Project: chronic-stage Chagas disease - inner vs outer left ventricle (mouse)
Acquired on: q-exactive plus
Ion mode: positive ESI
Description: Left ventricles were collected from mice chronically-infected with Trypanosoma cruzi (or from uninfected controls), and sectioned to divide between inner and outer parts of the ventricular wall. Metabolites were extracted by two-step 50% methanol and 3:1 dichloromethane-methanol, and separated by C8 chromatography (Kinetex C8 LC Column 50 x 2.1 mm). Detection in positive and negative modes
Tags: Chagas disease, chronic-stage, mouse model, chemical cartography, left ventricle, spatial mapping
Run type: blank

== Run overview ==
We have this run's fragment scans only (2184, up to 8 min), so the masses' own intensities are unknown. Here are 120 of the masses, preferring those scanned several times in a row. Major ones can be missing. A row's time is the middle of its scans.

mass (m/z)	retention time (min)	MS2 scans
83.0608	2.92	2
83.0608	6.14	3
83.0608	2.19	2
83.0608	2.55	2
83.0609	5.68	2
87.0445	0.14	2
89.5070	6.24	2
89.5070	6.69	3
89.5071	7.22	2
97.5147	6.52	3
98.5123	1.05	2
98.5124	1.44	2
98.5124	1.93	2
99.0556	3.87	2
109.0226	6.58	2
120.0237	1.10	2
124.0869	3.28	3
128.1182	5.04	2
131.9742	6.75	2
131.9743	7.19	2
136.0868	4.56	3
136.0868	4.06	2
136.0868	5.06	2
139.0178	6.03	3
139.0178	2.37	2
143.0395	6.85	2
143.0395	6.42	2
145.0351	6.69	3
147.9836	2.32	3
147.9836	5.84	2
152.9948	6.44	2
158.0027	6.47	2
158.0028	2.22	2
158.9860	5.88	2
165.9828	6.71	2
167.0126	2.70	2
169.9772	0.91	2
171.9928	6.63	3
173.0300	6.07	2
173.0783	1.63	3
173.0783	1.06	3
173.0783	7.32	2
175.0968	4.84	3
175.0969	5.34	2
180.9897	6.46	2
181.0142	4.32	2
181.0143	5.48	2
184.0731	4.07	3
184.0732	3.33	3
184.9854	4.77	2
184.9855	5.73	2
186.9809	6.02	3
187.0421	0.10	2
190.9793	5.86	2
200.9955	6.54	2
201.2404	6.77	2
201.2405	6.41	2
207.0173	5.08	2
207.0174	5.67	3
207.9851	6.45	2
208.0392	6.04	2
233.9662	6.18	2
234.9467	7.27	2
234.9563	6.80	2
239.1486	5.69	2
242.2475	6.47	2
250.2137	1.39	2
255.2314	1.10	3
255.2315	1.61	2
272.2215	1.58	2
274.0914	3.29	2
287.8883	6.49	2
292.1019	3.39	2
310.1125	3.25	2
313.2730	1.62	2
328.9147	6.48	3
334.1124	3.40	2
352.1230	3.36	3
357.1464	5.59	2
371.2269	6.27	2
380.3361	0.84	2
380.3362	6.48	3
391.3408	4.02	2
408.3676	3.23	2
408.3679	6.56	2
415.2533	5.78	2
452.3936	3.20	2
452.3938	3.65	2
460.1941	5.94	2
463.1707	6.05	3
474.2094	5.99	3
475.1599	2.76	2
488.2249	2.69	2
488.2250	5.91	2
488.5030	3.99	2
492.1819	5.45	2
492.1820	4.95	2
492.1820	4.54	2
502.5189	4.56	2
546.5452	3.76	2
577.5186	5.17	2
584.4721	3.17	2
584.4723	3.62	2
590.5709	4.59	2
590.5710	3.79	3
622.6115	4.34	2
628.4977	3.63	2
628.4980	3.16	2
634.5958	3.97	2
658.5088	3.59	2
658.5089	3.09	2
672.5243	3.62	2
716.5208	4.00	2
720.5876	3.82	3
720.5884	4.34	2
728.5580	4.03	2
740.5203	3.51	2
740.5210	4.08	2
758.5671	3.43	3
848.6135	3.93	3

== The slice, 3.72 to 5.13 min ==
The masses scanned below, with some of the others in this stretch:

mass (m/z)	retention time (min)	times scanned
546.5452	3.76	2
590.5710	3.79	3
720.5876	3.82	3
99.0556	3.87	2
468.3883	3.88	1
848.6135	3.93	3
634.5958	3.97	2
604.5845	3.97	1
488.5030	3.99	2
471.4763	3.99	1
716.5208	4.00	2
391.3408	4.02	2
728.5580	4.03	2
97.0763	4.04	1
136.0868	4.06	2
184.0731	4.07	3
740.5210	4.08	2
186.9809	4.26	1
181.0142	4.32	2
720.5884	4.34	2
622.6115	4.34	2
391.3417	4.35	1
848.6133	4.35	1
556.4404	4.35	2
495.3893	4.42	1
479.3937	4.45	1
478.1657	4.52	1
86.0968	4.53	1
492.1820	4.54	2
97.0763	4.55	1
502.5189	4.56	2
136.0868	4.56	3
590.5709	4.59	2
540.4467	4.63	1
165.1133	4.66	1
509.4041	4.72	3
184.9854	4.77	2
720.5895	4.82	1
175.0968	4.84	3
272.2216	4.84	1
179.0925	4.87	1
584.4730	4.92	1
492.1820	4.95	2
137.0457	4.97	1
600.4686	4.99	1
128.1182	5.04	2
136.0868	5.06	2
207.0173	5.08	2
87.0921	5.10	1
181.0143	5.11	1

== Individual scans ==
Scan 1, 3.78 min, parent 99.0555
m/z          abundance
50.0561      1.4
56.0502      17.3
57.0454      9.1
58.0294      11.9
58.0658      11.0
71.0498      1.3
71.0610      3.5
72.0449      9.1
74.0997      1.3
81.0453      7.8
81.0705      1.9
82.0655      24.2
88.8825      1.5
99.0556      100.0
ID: Ion formula probably C4H7N2O+. Confidence 0.75.
Peaks: 56.0502 C3H6N+ loss of HNCO | 57.0454 C2H5N2+ loss of C2H2O | 58.0294 C2H4NO+ loss of C2H3N | 71.0610 C3H7N2+ loss of CO | 72.0449 C3H6NO+ loss of HCN | 81.0453 C4H5N2+ loss of H2O | 99.0556 C4H7N2O+ (precursor)

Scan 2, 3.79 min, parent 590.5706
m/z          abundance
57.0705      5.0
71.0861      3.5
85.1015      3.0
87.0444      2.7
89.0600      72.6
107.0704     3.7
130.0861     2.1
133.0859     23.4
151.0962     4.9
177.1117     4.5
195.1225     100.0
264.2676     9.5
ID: Ion formula probably C35H76NO5+. Confidence 0.58.
Peaks: 57.0705 C4H9+ | 151.0962 C6H15O4+ | 195.1225 C8H19O5+
Candidates for C35H72O5 [M+NH4]+, with the chance of each: CCCCCCCCCCCCCCCCCCCCCCCCCCCOCCOCCOCCOCCO (in silico) 18% | something else 82%

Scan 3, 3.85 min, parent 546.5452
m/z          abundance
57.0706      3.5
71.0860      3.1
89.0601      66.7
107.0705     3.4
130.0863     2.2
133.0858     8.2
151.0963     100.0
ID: Ion C33H72NO4+, likely [M+NH4]+ of C33H68O4; structure open. Confidence 0.75.
Peaks: 151.0963 C6H15O4+
Candidates for C33H68O4 [M+NH4]+, with the chance of each: CCCCCCCCCCCCCCCCCCCCCCCCCCCOCCOCCOCCO (in silico) 20% | something else 80%

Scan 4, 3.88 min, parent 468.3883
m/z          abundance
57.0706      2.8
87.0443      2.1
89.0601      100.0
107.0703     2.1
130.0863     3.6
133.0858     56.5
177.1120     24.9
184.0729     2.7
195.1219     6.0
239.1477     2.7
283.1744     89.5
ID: Ion C24H54NO7+, likely [M+NH4]+ of C24H50O7; structure open. Confidence 0.84. Class: Organooxygen compounds.
Peaks: 283.1744 C12H27O7+ loss of C12H27N
Candidates for C24H50O7 [M+NH4]+, with the chance of each: Hexaethylene glycol monododecyl ether, CCCCCCCCCCCCOCCOCCOCCOCCOCCOCCO 21% | CCCCCCCCCCC(C)OCCOCCOCCOCCOCCOCCO (in silico) 5% | something else 74%

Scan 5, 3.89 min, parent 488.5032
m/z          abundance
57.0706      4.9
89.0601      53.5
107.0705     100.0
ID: Ion C30H66NO3+, likely [M+NH4]+ of C30H62O3; structure open. Confidence 0.82.
Peaks: 57.0706 C4H9+ | 107.0705 C4H11O3+
Candidates for C30H62O3 [M+NH4]+, with the chance of each: CCCCCCCCCCCCCCCCCCCCCCCCCCOCCOCCO (in silico) 17% | 1-[2-(2-tridecoxyethoxy)ethoxy]tridecane, CCCCCCCCCCCCCOCCOCCOCCCCCCCCCCCCC 7% | something else 76%

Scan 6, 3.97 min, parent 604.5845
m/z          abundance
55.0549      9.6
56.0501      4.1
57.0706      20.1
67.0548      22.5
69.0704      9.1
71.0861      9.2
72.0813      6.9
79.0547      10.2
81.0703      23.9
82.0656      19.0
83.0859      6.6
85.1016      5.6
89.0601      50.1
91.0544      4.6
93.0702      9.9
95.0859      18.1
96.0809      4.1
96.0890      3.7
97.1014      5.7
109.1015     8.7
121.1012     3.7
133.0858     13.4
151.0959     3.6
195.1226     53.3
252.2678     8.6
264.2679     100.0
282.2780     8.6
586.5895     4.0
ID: By mass alone: 109.1015 C8H13+, 97.1014 C7H13+, 95.0859 C7H11+, 93.0702 C7H9+, 89.0601 C4H9O2+, 85.1016 C6H13+, 83.0859 C6H11+, 82.0656 C5H8N+, 81.0703 C6H9+, 79.0547 C6H7+, 72.0813 C4H10N+, 71.0861 C5H11+, 69.0704 C5H9+, 67.0548 C5H7+, 57.0706 C4H9+, 55.0549 C4H7+. Often a marker: 89.0601 (polyethylene glycol unit); isomers are possible.

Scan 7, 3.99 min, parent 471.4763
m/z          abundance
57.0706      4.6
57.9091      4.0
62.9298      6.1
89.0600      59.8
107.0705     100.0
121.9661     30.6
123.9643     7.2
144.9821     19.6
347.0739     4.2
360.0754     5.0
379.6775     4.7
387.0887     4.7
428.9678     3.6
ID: Comes out with scan 5, and the two masses fit one molecule, C30H62O3, as [M+NH4]+ there and [M+H]+ here. The ion is then C30H63O3+.
Peaks: 57.0706 C4H9+ | 107.0705 C4H11O3+

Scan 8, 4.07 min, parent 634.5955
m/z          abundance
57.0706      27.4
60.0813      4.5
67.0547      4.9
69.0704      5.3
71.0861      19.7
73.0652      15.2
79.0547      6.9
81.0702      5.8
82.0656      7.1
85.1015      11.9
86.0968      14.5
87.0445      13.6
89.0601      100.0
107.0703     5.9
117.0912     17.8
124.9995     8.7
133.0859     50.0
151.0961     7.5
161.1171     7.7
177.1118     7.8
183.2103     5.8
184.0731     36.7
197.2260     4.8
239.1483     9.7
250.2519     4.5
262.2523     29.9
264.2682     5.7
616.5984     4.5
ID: By mass alone: 133.0859 C6H13O3+, 117.0912 C6H13O2+, 107.0703 C4H11O3+, 89.0601 C4H9O2+, 87.0445 C4H7O2+, 86.0968 C5H12N+, 85.1015 C6H13+, 82.0656 C5H8N+, 81.0702 C6H9+, 79.0547 C6H7+, 73.0652 C4H9O+, 71.0861 C5H11+, 69.0704 C5H9+, 57.0706 C4H9+. Often a marker: 133.0859 (polyethylene glycol unit), 89.0601 (polyethylene glycol unit); isomers are possible.

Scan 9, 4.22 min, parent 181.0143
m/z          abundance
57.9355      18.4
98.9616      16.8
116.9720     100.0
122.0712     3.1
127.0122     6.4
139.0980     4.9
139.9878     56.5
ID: Reads as inorganic or metal-containing ion. Confidence 0.80.

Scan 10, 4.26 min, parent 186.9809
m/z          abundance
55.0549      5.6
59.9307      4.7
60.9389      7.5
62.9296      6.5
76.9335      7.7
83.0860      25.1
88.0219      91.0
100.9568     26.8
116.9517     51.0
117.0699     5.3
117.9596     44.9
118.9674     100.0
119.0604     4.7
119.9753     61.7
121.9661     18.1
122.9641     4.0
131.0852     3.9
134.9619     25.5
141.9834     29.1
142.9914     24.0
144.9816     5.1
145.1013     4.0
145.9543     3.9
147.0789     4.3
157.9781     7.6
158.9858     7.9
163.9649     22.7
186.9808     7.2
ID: Reads as inorganic or metal-containing ion. Confidence 0.80.

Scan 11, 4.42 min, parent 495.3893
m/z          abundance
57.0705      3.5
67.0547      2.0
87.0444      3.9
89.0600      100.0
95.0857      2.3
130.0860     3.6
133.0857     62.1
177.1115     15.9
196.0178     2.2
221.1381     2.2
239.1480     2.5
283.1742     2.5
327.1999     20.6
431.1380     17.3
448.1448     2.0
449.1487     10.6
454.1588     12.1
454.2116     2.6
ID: Ion formula probably C26H55O8+. Another ion of the same compound would help confirm this. Confidence 0.76.
Peaks: 89.0600 C4H9O2+ | 133.0857 C6H13O3+ | 177.1115 C8H17O4+

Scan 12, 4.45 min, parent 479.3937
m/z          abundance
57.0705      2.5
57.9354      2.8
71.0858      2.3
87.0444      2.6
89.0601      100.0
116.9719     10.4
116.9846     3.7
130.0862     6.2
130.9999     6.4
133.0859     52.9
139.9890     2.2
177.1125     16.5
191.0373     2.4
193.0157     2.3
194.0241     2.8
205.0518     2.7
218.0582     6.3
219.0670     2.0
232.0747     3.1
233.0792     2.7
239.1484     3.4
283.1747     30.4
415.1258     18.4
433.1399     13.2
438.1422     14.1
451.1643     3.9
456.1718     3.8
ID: Ion formula probably C26H55O7+. Another ion of the same compound would help confirm this. Confidence 0.90.
Peaks: 283.1747 C12H27O7+ loss of C14H28

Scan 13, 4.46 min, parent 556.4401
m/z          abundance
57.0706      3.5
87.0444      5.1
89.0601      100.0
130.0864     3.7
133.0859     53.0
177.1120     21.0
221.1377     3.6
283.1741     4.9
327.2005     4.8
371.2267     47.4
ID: Likely Octaethylene glycol monododecyl ether, CCCCCCCCCCCCOCCOCCOCCOCCOCCOCCOCCOCCO or a close isomer (C28H58O9, [M+NH4]+). Confidence 0.74. Class: Organooxygen compounds.
Peaks: 87.0444 C4H7O2+ | 89.0601 C4H9O2+ | 133.0859 C6H13O3+ | 177.1120 C8H17O4+ | 327.2005 C14H31O8+ | 371.2267 C16H35O9+ loss of C12H27N

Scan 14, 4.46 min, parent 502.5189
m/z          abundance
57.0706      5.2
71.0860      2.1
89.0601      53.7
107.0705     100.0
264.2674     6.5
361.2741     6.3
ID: By mass alone: 107.0705 C4H11O3+, 89.0601 C4H9O2+, 57.0706 C4H9+. Often a marker: 89.0601 (polyethylene glycol unit); isomers are possible.

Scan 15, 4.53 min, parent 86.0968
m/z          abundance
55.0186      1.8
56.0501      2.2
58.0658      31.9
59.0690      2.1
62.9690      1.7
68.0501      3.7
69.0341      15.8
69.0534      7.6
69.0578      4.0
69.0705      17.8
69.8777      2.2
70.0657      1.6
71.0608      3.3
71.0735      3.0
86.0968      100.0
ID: Ion C5H12N+, likely [M+H]+ of C5H11N; structure open. Confidence 0.78.
Peaks: 56.0501 C3H6N+ loss of C2H6 | 58.0658 C3H8N+ loss of C2H4 | 69.0705 C5H9+ loss of NH3 | 70.0657 C4H8N+ loss of CH4 | 86.0968 C5H12N+ (precursor)
Candidates for C5H11N [M+H]+, with the chance of each: pentan-3-imine, CCC(=N)CC 6% | pentan-2-imine, CCCC(C)=N 4% | something else 90%

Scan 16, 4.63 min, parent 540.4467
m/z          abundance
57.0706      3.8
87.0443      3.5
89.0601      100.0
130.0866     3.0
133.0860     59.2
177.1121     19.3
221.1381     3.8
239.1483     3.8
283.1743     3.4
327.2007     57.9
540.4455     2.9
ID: [M+NH4]+ of C28H58O8; a weak lead is CCCCCCCCCCCCCCOCCOCCOCCOCCOCCOCCOCCO or something close to it. Confidence 0.61.
Peaks: 327.2007 C14H31O8+ | 540.4455 C28H62NO8+ (precursor)

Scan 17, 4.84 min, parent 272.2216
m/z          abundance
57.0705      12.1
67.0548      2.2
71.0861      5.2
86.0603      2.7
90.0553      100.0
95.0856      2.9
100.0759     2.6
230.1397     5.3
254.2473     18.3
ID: Tentatively the lipid FA 12:0 amide of alanine (C15H29NO3, [M+H]+). Confidence 0.90.
Peaks: 57.0705 C4H9+ | 71.0861 C5H11+ | 90.0553 C3H8NO2+ loss of C12H22O

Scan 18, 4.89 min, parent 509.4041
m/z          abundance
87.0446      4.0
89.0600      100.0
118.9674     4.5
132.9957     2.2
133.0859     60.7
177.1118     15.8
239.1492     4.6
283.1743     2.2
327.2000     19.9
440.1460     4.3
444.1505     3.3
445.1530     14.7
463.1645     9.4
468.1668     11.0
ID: Ion C27H57O8+, likely [M+H]+ of C27H56O8; structure open. Confidence 0.78.
Peaks: 239.1492 C10H23O6+
Candidates for C27H56O8 [M+H]+, with the chance of each: CCCCCCCCCCCCCOCCOCCOCCOCCOCCOCCOCCO 10% | something else 90%

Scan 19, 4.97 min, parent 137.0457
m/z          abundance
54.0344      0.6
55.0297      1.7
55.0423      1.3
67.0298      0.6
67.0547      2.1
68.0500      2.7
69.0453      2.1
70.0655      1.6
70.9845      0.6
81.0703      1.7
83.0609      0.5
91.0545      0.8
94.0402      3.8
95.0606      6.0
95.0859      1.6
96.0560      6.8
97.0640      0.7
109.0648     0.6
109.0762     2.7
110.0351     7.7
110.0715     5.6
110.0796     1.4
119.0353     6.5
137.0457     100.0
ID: [M+H]+ of C5H4N4O; a weak lead is Hypoxanthine, Oc1ncnc2nc[nH]c12 or something close to it.

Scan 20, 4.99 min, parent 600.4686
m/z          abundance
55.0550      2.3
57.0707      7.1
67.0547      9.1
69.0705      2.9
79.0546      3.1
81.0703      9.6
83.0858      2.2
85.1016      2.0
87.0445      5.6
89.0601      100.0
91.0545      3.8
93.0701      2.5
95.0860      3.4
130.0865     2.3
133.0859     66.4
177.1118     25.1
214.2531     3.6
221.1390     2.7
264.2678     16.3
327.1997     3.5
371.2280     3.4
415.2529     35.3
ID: Likely Polidocanol, CCCCCCCCCCCCOCCOCCOCCOCCOCCOCCOCCOCCOCCO or a close isomer (C30H62O10, [M+NH4]+). Confidence 0.83. Class: Organooxygen compounds.
Peaks: 57.0707 C4H9+ | 67.0547 C5H7+ | 81.0703 C6H9+ | 87.0445 C4H7O2+ | 89.0601 C4H9O2+ | 133.0859 C6H13O3+ | 177.1118 C8H17O4+ | 264.2678 C18H34N+ | 415.2529 C18H39O10+ loss of C12H27N

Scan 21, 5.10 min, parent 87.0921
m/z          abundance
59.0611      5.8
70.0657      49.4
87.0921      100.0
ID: Ion C4H11N2+, likely [M+H]+ of C4H10N2; structure open. Confidence 0.87.
Peaks: 59.0611 C2H7N2+ loss of C2H4 | 70.0657 C4H8N+ loss of NH3 | 87.0921 C4H11N2+ (precursor)

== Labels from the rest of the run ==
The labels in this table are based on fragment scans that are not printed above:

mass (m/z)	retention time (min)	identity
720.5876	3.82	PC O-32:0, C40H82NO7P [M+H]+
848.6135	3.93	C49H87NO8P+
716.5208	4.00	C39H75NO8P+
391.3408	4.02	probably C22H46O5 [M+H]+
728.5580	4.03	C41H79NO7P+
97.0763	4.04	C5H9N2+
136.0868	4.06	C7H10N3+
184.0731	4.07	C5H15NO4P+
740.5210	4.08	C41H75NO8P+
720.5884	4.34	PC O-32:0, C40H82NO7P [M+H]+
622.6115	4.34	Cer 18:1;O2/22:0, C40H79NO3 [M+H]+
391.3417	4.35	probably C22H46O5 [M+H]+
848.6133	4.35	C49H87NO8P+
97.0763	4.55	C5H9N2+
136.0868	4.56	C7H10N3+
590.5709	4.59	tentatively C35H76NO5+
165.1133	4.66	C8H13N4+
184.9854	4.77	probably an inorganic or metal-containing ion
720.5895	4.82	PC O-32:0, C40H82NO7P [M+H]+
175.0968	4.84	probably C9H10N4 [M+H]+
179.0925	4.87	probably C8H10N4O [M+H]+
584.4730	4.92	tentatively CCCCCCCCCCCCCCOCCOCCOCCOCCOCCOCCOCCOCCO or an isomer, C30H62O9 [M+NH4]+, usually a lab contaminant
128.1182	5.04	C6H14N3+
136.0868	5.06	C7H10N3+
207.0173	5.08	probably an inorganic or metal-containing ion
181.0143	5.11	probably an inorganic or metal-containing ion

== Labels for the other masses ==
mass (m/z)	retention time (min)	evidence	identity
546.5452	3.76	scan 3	probably C33H68O4 [M+NH4]+
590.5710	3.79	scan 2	tentatively C35H76NO5+
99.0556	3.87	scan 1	tentatively C4H7N2O+
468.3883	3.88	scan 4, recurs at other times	probably C24H50O7 [M+NH4]+ (perhaps background, or a peak's tail)
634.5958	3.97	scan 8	not assigned
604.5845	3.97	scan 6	not assigned
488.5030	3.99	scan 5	probably C30H62O3 [M+NH4]+
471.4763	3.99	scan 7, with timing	probably [M+H]+ of the molecule that gives 488.5030 (C30H62O3)
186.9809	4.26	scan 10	probably an inorganic or metal-containing ion
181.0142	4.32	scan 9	probably an inorganic or metal-containing ion
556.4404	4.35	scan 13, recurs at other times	likely Octaethylene glycol monododecyl ether or an isomer, C28H58O9 [M+NH4]+, usually a lab contaminant (perhaps background, or a peak's tail)
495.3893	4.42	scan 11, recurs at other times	tentatively C26H55O8+ (perhaps background, or a peak's tail)
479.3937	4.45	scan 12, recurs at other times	tentatively C26H55O7+ (perhaps background, or a peak's tail)
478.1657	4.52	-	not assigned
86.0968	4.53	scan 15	probably C5H11N [M+H]+
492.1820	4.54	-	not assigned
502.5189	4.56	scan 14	not assigned
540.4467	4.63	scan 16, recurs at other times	tentatively CCCCCCCCCCCCCCOCCOCCOCCOCCOCCOCCOCCO or an isomer, C28H58O8 [M+NH4]+, usually a lab contaminant (perhaps background, or a peak's tail)
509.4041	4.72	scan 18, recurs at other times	probably C27H56O8 [M+H]+ (perhaps background, or a peak's tail)
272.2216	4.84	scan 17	tentatively FA 12:0 amide of alanine, C15H29NO3 [M+H]+
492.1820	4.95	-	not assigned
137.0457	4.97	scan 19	tentatively Hypoxanthine or an isomer, C5H4N4O [M+H]+
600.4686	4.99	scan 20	likely Polidocanol or an isomer, C30H62O10 [M+NH4]+, usually a lab contaminant
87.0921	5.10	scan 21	probably C4H10N2 [M+H]+

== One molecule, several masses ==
- At 3.99 min, 2 masses probably come from one molecule, C30H62O3: 488.5030 [M+NH4]+ and 471.4763 [M+H]+.